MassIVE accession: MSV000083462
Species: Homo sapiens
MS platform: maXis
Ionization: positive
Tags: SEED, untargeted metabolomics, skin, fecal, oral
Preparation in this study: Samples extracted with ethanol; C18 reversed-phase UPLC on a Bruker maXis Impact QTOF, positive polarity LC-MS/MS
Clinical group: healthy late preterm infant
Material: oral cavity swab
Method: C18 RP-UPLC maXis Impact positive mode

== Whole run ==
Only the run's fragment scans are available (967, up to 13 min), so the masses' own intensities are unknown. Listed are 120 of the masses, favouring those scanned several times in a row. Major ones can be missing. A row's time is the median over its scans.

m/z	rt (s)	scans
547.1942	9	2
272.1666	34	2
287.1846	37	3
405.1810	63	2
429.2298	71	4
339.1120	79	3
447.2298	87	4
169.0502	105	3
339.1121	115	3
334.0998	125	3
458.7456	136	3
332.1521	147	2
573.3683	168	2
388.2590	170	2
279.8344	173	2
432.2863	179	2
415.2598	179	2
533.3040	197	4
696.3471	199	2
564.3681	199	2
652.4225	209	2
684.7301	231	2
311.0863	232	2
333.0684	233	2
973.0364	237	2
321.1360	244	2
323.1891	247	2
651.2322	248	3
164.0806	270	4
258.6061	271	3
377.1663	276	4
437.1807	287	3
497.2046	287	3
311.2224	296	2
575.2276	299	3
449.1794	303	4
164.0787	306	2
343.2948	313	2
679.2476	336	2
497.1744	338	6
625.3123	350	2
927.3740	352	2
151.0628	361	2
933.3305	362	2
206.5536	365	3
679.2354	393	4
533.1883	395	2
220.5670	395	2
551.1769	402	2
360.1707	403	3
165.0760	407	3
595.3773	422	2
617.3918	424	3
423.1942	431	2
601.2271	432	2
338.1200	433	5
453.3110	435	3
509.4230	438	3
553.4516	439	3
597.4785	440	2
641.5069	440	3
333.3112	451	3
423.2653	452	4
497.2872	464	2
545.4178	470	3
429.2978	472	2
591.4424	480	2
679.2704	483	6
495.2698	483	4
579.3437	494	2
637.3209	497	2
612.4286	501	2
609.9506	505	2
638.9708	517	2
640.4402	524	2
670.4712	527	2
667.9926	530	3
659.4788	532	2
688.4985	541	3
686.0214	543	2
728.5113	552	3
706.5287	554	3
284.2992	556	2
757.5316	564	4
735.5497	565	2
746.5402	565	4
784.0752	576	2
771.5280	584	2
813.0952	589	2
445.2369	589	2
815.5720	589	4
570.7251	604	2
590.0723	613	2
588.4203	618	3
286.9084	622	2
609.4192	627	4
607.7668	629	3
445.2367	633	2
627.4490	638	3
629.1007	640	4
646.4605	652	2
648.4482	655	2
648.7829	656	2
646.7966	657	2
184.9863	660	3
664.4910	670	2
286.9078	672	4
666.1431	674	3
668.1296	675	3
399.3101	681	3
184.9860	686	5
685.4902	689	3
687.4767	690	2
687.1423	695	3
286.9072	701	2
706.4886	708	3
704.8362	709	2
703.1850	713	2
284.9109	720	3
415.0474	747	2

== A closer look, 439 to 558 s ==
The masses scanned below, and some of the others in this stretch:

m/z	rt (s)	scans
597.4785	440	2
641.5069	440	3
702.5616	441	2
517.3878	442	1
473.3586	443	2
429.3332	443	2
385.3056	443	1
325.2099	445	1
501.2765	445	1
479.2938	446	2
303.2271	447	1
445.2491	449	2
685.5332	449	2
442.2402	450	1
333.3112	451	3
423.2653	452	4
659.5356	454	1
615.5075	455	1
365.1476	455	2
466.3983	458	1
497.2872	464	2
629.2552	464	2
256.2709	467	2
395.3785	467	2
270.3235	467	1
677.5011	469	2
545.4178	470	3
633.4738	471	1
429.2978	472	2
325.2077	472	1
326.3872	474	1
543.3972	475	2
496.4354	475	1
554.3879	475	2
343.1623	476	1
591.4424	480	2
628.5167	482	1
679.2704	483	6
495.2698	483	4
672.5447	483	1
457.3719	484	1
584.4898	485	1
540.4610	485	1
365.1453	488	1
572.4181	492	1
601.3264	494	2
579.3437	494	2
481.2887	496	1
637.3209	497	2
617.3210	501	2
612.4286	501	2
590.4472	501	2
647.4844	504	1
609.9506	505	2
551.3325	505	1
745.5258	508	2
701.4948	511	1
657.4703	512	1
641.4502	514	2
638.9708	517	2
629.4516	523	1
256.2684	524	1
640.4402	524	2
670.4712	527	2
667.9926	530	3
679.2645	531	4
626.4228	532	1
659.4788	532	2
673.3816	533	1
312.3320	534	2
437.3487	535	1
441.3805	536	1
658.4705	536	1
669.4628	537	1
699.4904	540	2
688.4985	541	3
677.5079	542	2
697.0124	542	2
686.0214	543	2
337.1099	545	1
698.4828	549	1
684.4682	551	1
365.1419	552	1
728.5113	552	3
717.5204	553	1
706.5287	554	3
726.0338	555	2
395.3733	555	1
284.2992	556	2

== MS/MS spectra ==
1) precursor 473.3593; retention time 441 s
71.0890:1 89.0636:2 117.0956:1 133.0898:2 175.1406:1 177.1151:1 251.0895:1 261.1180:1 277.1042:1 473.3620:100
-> Best ion formula, uncertain: C30H49O4+. A better scan would help confirm this.

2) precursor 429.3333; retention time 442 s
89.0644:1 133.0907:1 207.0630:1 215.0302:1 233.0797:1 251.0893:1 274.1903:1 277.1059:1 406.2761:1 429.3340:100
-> Best ion formula, uncertain: C23H45N2O5+. Another ion of the same compound would help confirm this.

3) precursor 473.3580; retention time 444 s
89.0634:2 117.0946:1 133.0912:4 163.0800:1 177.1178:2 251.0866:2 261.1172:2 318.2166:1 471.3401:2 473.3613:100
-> Best ion formula, uncertain: C30H49O4+. A better scan would help confirm this.

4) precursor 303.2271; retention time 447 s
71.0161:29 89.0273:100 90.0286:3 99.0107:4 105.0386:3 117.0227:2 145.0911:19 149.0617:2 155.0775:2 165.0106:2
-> Ranked ion formulas (unconfirmed): C15H31N2O4+ 0.08.

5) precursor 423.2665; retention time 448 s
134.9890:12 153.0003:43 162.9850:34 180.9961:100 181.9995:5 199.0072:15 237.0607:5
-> Ranked ion formulas (unconfirmed): C23H39N2O3S+ 0.13.

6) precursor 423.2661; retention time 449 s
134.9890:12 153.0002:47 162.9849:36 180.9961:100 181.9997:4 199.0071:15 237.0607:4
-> Ranked ion formulas (unconfirmed): C23H39N2O3S+ 0.11.

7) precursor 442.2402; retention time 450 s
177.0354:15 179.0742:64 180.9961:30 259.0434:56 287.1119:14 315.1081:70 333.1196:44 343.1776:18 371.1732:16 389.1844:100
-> Ranked ion formulas (unconfirmed): C26H36NO3S+ 0.19.

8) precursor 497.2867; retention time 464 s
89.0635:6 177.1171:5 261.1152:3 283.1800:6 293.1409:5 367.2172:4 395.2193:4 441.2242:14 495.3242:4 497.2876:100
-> Mass differences fit C4H8 to 441.2242.

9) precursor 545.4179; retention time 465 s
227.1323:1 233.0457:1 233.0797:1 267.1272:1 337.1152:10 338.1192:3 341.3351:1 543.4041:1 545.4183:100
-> Best ion formula, uncertain: C32H58NaO5+. Another ion of the same compound would help confirm this.

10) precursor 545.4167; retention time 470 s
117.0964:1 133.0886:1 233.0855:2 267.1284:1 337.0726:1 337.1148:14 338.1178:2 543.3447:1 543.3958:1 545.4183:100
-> Best ion formula, uncertain: C32H58NaO5+. Another ion of the same compound would help confirm this.

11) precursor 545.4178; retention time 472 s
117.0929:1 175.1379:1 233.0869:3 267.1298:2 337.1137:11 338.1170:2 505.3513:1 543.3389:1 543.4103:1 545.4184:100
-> Best ion formula, uncertain: C32H58NaO5+. Another ion of the same compound would help confirm this.

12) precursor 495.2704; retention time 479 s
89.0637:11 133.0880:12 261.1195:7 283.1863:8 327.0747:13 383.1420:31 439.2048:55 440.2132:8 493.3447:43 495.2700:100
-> [M+H]+ of C30H39O4P; best candidate, uncertain: tris(4-tert-butylphenyl) phosphate, CC(C)(C)c1ccc(OP(=O)(Oc2ccc(C(C)(C)C)cc2)Oc2ccc(C(C)(C)C)cc2)cc1.

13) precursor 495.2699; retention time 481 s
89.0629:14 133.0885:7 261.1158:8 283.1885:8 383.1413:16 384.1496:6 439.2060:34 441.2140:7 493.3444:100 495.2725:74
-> The ion is C30H40O4P+. A better scan would help confirm this.

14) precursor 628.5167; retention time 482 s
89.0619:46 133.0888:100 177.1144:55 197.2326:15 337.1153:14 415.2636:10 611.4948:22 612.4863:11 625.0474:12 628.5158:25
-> Mass differences fit NH3 to 611.4948.

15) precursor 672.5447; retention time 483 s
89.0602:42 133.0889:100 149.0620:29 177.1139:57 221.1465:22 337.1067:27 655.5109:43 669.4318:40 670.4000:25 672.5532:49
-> Best ion formula, uncertain: C38H74NO8+. A better scan would help confirm this. Confidence 0.71.
Assigned peaks: m/z 655.5109 C38H71O8+ loss of NH3

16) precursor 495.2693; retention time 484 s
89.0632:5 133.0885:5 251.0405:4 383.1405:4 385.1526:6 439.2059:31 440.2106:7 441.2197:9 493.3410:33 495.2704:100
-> Best ion formula, uncertain: C30H40O4P+. A better scan would help confirm this.

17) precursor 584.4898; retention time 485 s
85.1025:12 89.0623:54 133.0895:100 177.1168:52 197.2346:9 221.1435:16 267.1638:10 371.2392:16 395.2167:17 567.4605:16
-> Mass differences fit NH3 to 567.4605. Small ions: 85.1025 C6H13+.

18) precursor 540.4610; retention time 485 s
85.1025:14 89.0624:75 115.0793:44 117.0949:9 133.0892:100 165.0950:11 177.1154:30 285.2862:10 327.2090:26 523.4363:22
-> Best ion formula, uncertain: C32H62NO5+. A better scan would help confirm this. Confidence 0.69.
Assigned peaks: m/z 85.1025 C6H13+; m/z 523.4363 C32H59O5+ loss of NH3

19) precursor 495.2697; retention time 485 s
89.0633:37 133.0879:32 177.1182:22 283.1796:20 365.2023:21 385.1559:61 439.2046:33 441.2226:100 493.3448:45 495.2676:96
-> Best ion formula, uncertain: C30H40O4P+. A better scan would help confirm this. Confidence 0.75.
Assigned peaks: m/z 385.1559 C22H26O4P+; m/z 439.2046 C26H32O4P+ loss of C4H8; m/z 441.2226 C26H34O4P+ loss of C4H6; m/z 495.2676 C30H40O4P+ (precursor)
Possible structures for C30H39O4P [M+H]+ (probability): tris(4-tert-butylphenyl) phosphate, CC(C)(C)c1ccc(OP(=O)(Oc2ccc(C(C)(C)C)cc2)Oc2ccc(C(C)(C)C)cc2)cc1, p=25%; tris[4-(2-methylpropyl)phenyl] phosphate, CC(C)Cc1ccc(OP(=O)(Oc2ccc(CC(C)C)cc2)Oc2ccc(CC(C)C)cc2)cc1, p=9%; Tris(tert-butylphenyl) phosphate, CC(C)(C)c1ccccc1OP(=O)(Oc1ccccc1C(C)(C)C)Oc1ccccc1C(C)(C)C, p=4%; none of these, p=62%

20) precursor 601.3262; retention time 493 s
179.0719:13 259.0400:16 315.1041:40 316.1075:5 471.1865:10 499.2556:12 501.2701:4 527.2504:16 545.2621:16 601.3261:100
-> Mass differences fit C4H8 to 545.2621. Ranked ion formulas (unconfirmed): C30H49O12+ 0.10.

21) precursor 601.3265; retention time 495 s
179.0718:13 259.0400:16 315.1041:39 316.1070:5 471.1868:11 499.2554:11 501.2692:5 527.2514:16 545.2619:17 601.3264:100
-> Mass differences fit C4H8 to 545.2619. Ranked ion formulas (unconfirmed): C30H49O12+ 0.10.

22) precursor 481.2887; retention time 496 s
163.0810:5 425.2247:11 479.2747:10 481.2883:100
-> Best ion formula, uncertain: C32H37N2O2+. A better scan would help confirm this.

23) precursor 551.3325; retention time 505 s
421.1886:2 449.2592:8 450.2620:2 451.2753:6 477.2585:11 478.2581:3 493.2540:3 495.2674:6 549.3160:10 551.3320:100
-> C33H44FN2O4+; most likely C33H43FN2O4 as [M+H]+. No structure assigned. A better scan would help confirm this. Confidence 0.70.
Assigned peaks: m/z 421.1886 C25H26FN2O3+; m/z 477.2585 C29H34FN2O3+ loss of C4H10O; m/z 493.2540 C29H34FN2O4+ loss of C4H10; m/z 495.2674 C29H36FN2O4+ loss of C4H8; m/z 551.3320 C33H44FN2O4+ (precursor)
Possible structures for C33H43FN2O4 [M+H]+ (probability): Cc1nc2c(cc(C3CCC(C)(C)CC3)n2C)c(-c2cc(F)c3c(c2C)CCCO3)c1C(OC(C)(C)C)C(=O)O, p=27%; none of these, p=73%

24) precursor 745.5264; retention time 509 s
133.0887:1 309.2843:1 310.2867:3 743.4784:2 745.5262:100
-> Tentatively the lipid PE-Cer 36:0;O3 (C38H79N2O7P, [M+K]+). Another ion of the same compound would help confirm this. Confidence 0.53.

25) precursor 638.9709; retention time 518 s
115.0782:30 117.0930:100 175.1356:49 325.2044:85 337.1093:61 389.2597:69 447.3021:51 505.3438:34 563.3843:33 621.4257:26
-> Small ions: 117.0930 C6H13O2+.

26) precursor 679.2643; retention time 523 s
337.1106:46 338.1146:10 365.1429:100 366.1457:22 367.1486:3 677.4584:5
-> Ranked ion formulas (unconfirmed): C33H43O15+ 0.22.

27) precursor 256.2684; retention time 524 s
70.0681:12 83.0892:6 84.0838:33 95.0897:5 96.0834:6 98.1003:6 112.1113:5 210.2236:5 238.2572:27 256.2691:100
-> Mass differences fit H2O to 238.2572.

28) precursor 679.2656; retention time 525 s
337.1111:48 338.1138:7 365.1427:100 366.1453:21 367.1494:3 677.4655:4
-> Ranked ion formulas (unconfirmed): C33H43O15+ 0.11.

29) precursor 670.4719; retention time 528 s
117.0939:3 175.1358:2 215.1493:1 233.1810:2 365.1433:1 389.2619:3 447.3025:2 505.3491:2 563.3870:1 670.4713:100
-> Best ion formula, uncertain: C35H70NNaO7P+. Another ion of the same compound would help confirm this.

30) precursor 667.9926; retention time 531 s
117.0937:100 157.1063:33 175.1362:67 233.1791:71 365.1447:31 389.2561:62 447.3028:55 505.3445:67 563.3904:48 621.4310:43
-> Unassigned.

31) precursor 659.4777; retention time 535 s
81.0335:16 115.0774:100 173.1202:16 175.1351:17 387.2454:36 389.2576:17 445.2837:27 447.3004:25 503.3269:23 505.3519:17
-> Small ions: 115.0774 C6H11O2+.

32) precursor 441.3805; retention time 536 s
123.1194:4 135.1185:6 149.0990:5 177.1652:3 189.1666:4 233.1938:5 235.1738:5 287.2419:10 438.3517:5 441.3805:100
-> Small ions: 135.1185 C10H15+.

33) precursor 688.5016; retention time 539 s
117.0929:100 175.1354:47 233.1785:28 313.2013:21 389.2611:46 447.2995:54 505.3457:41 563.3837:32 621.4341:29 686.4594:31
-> Best ion formula, uncertain: C37H70NO10+. Another ion of the same compound would help confirm this. Confidence 0.76.
Assigned peaks: m/z 117.0929 C6H13O2+; m/z 313.2013 C17H29O5+; m/z 447.2995 C23H43O8+; m/z 563.3837 C29H55O10+; m/z 621.4341 C36H61O8+

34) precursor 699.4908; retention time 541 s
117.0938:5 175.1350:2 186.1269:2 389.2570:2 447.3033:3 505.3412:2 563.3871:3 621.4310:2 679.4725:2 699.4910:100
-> Best ion formula, uncertain: C39H72O8P+. Another ion of the same compound would help confirm this.

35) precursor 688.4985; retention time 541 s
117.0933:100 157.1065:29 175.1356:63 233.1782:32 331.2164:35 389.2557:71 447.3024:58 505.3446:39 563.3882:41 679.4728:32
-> Best ion formula, uncertain: C37H70NO10+. Another ion of the same compound would help confirm this.

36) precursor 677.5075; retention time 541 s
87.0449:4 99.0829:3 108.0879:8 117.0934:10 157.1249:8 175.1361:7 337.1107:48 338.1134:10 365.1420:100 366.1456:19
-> Best ion formula, uncertain: C37H70N2NaO7+. A better scan would help confirm this.

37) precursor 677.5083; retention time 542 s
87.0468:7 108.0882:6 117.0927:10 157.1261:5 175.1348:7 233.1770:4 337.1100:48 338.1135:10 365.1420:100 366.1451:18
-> Best ion formula, uncertain: C37H70N2NaO7+. A better scan would help confirm this.

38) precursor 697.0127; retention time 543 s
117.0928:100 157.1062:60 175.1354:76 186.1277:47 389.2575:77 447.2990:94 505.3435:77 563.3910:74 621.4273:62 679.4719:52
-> Small ions: 117.0928 C6H13O2+.

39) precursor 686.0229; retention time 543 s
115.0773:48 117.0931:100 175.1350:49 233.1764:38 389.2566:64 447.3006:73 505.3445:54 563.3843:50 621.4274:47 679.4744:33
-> Small ions: 117.0931 C6H13O2+, 115.0773 C6H11O2+.

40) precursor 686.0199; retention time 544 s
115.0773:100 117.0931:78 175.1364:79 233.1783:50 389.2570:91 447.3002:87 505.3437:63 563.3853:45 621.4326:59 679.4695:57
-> Small ions: 117.0931 C6H13O2+, 115.0773 C6H11O2+.

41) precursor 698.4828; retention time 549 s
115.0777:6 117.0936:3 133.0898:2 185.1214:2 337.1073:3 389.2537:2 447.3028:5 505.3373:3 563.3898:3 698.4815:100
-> Best ion formula, uncertain: C38H69NO8P+. A better scan would help confirm this.

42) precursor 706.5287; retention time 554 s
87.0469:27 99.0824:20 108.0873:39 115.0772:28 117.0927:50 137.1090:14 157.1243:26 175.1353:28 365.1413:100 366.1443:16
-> Small ions: 157.1243 C9H17O2+, 137.1090 C8H13N2+, 115.0772 C6H11O2+, 99.0824 C6H11O+.

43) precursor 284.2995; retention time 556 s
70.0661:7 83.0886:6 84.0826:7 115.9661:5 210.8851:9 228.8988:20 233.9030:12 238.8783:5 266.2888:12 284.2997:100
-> Reads as inorganic or metal-containing ion. A better scan would help confirm this. Confidence 0.78.

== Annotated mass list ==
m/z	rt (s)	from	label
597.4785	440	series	probably a PEG-type polymer or detergent, one of a series 44.026 Da apart in neutral mass
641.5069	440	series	probably a PEG-type polymer or detergent, one of a series 44.026 Da apart in neutral mass
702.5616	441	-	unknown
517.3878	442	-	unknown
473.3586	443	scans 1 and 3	tentatively C30H49O4+
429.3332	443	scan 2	tentatively C23H45N2O5+
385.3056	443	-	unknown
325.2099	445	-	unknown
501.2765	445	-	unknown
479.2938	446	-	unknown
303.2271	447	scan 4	unknown
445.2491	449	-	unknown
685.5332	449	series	probably a PEG-type polymer or detergent, one of a series 44.026 Da apart in neutral mass
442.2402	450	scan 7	unknown
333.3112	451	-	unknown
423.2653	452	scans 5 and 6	unknown
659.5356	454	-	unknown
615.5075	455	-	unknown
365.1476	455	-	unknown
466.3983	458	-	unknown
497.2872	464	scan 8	unknown
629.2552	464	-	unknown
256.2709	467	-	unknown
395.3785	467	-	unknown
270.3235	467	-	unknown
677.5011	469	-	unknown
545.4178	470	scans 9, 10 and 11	tentatively C32H58NaO5+
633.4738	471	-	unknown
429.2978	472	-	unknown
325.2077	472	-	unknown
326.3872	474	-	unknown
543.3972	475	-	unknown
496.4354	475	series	probably a PEG-type polymer or detergent, one of a series 44.026 Da apart in neutral mass
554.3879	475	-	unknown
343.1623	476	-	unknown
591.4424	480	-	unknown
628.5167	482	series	probably a PEG-type polymer or detergent, one of a series 44.026 Da apart in neutral mass
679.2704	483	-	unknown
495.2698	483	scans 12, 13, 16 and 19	tentatively tris(4-tert-butylphenyl) phosphate, C30H39O4P [M+H]+, usually a lab contaminant
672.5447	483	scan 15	tentatively C38H74NO8+, in a PEG-type series, so probably a contaminant
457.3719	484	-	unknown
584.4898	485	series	probably a PEG-type polymer or detergent, one of a series 44.026 Da apart in neutral mass
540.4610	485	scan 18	tentatively C32H62NO5+, in a PEG-type series, so probably a contaminant
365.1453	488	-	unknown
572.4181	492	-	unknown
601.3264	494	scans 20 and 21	unknown
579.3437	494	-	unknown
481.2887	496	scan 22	tentatively C32H37N2O2+
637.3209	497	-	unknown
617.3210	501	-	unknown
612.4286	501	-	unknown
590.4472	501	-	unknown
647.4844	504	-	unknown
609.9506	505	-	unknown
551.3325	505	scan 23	probably C33H43FN2O4 [M+H]+
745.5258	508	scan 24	tentatively PE-Cer 36:0;O3, C38H79N2O7P [M+K]+
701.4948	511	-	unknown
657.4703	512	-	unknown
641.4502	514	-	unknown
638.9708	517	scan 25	unknown
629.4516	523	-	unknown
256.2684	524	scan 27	unknown
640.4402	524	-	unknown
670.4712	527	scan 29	tentatively C35H70NNaO7P+
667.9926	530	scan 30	unknown
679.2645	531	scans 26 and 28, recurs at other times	unknown (perhaps background, or a peak's tail)
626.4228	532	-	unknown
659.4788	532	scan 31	unknown
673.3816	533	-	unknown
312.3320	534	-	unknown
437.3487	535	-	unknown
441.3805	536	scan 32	unknown
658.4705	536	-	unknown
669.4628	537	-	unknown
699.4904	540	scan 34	tentatively C39H72O8P+
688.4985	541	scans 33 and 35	tentatively C37H70NO10+
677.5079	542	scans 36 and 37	tentatively C37H70N2NaO7+
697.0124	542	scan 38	unknown
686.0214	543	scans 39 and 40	unknown
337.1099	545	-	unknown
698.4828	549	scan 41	tentatively C38H69NO8P+
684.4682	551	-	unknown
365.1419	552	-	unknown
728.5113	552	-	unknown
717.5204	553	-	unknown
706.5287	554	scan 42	unknown
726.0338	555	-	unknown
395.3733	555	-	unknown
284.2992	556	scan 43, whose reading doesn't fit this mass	unknown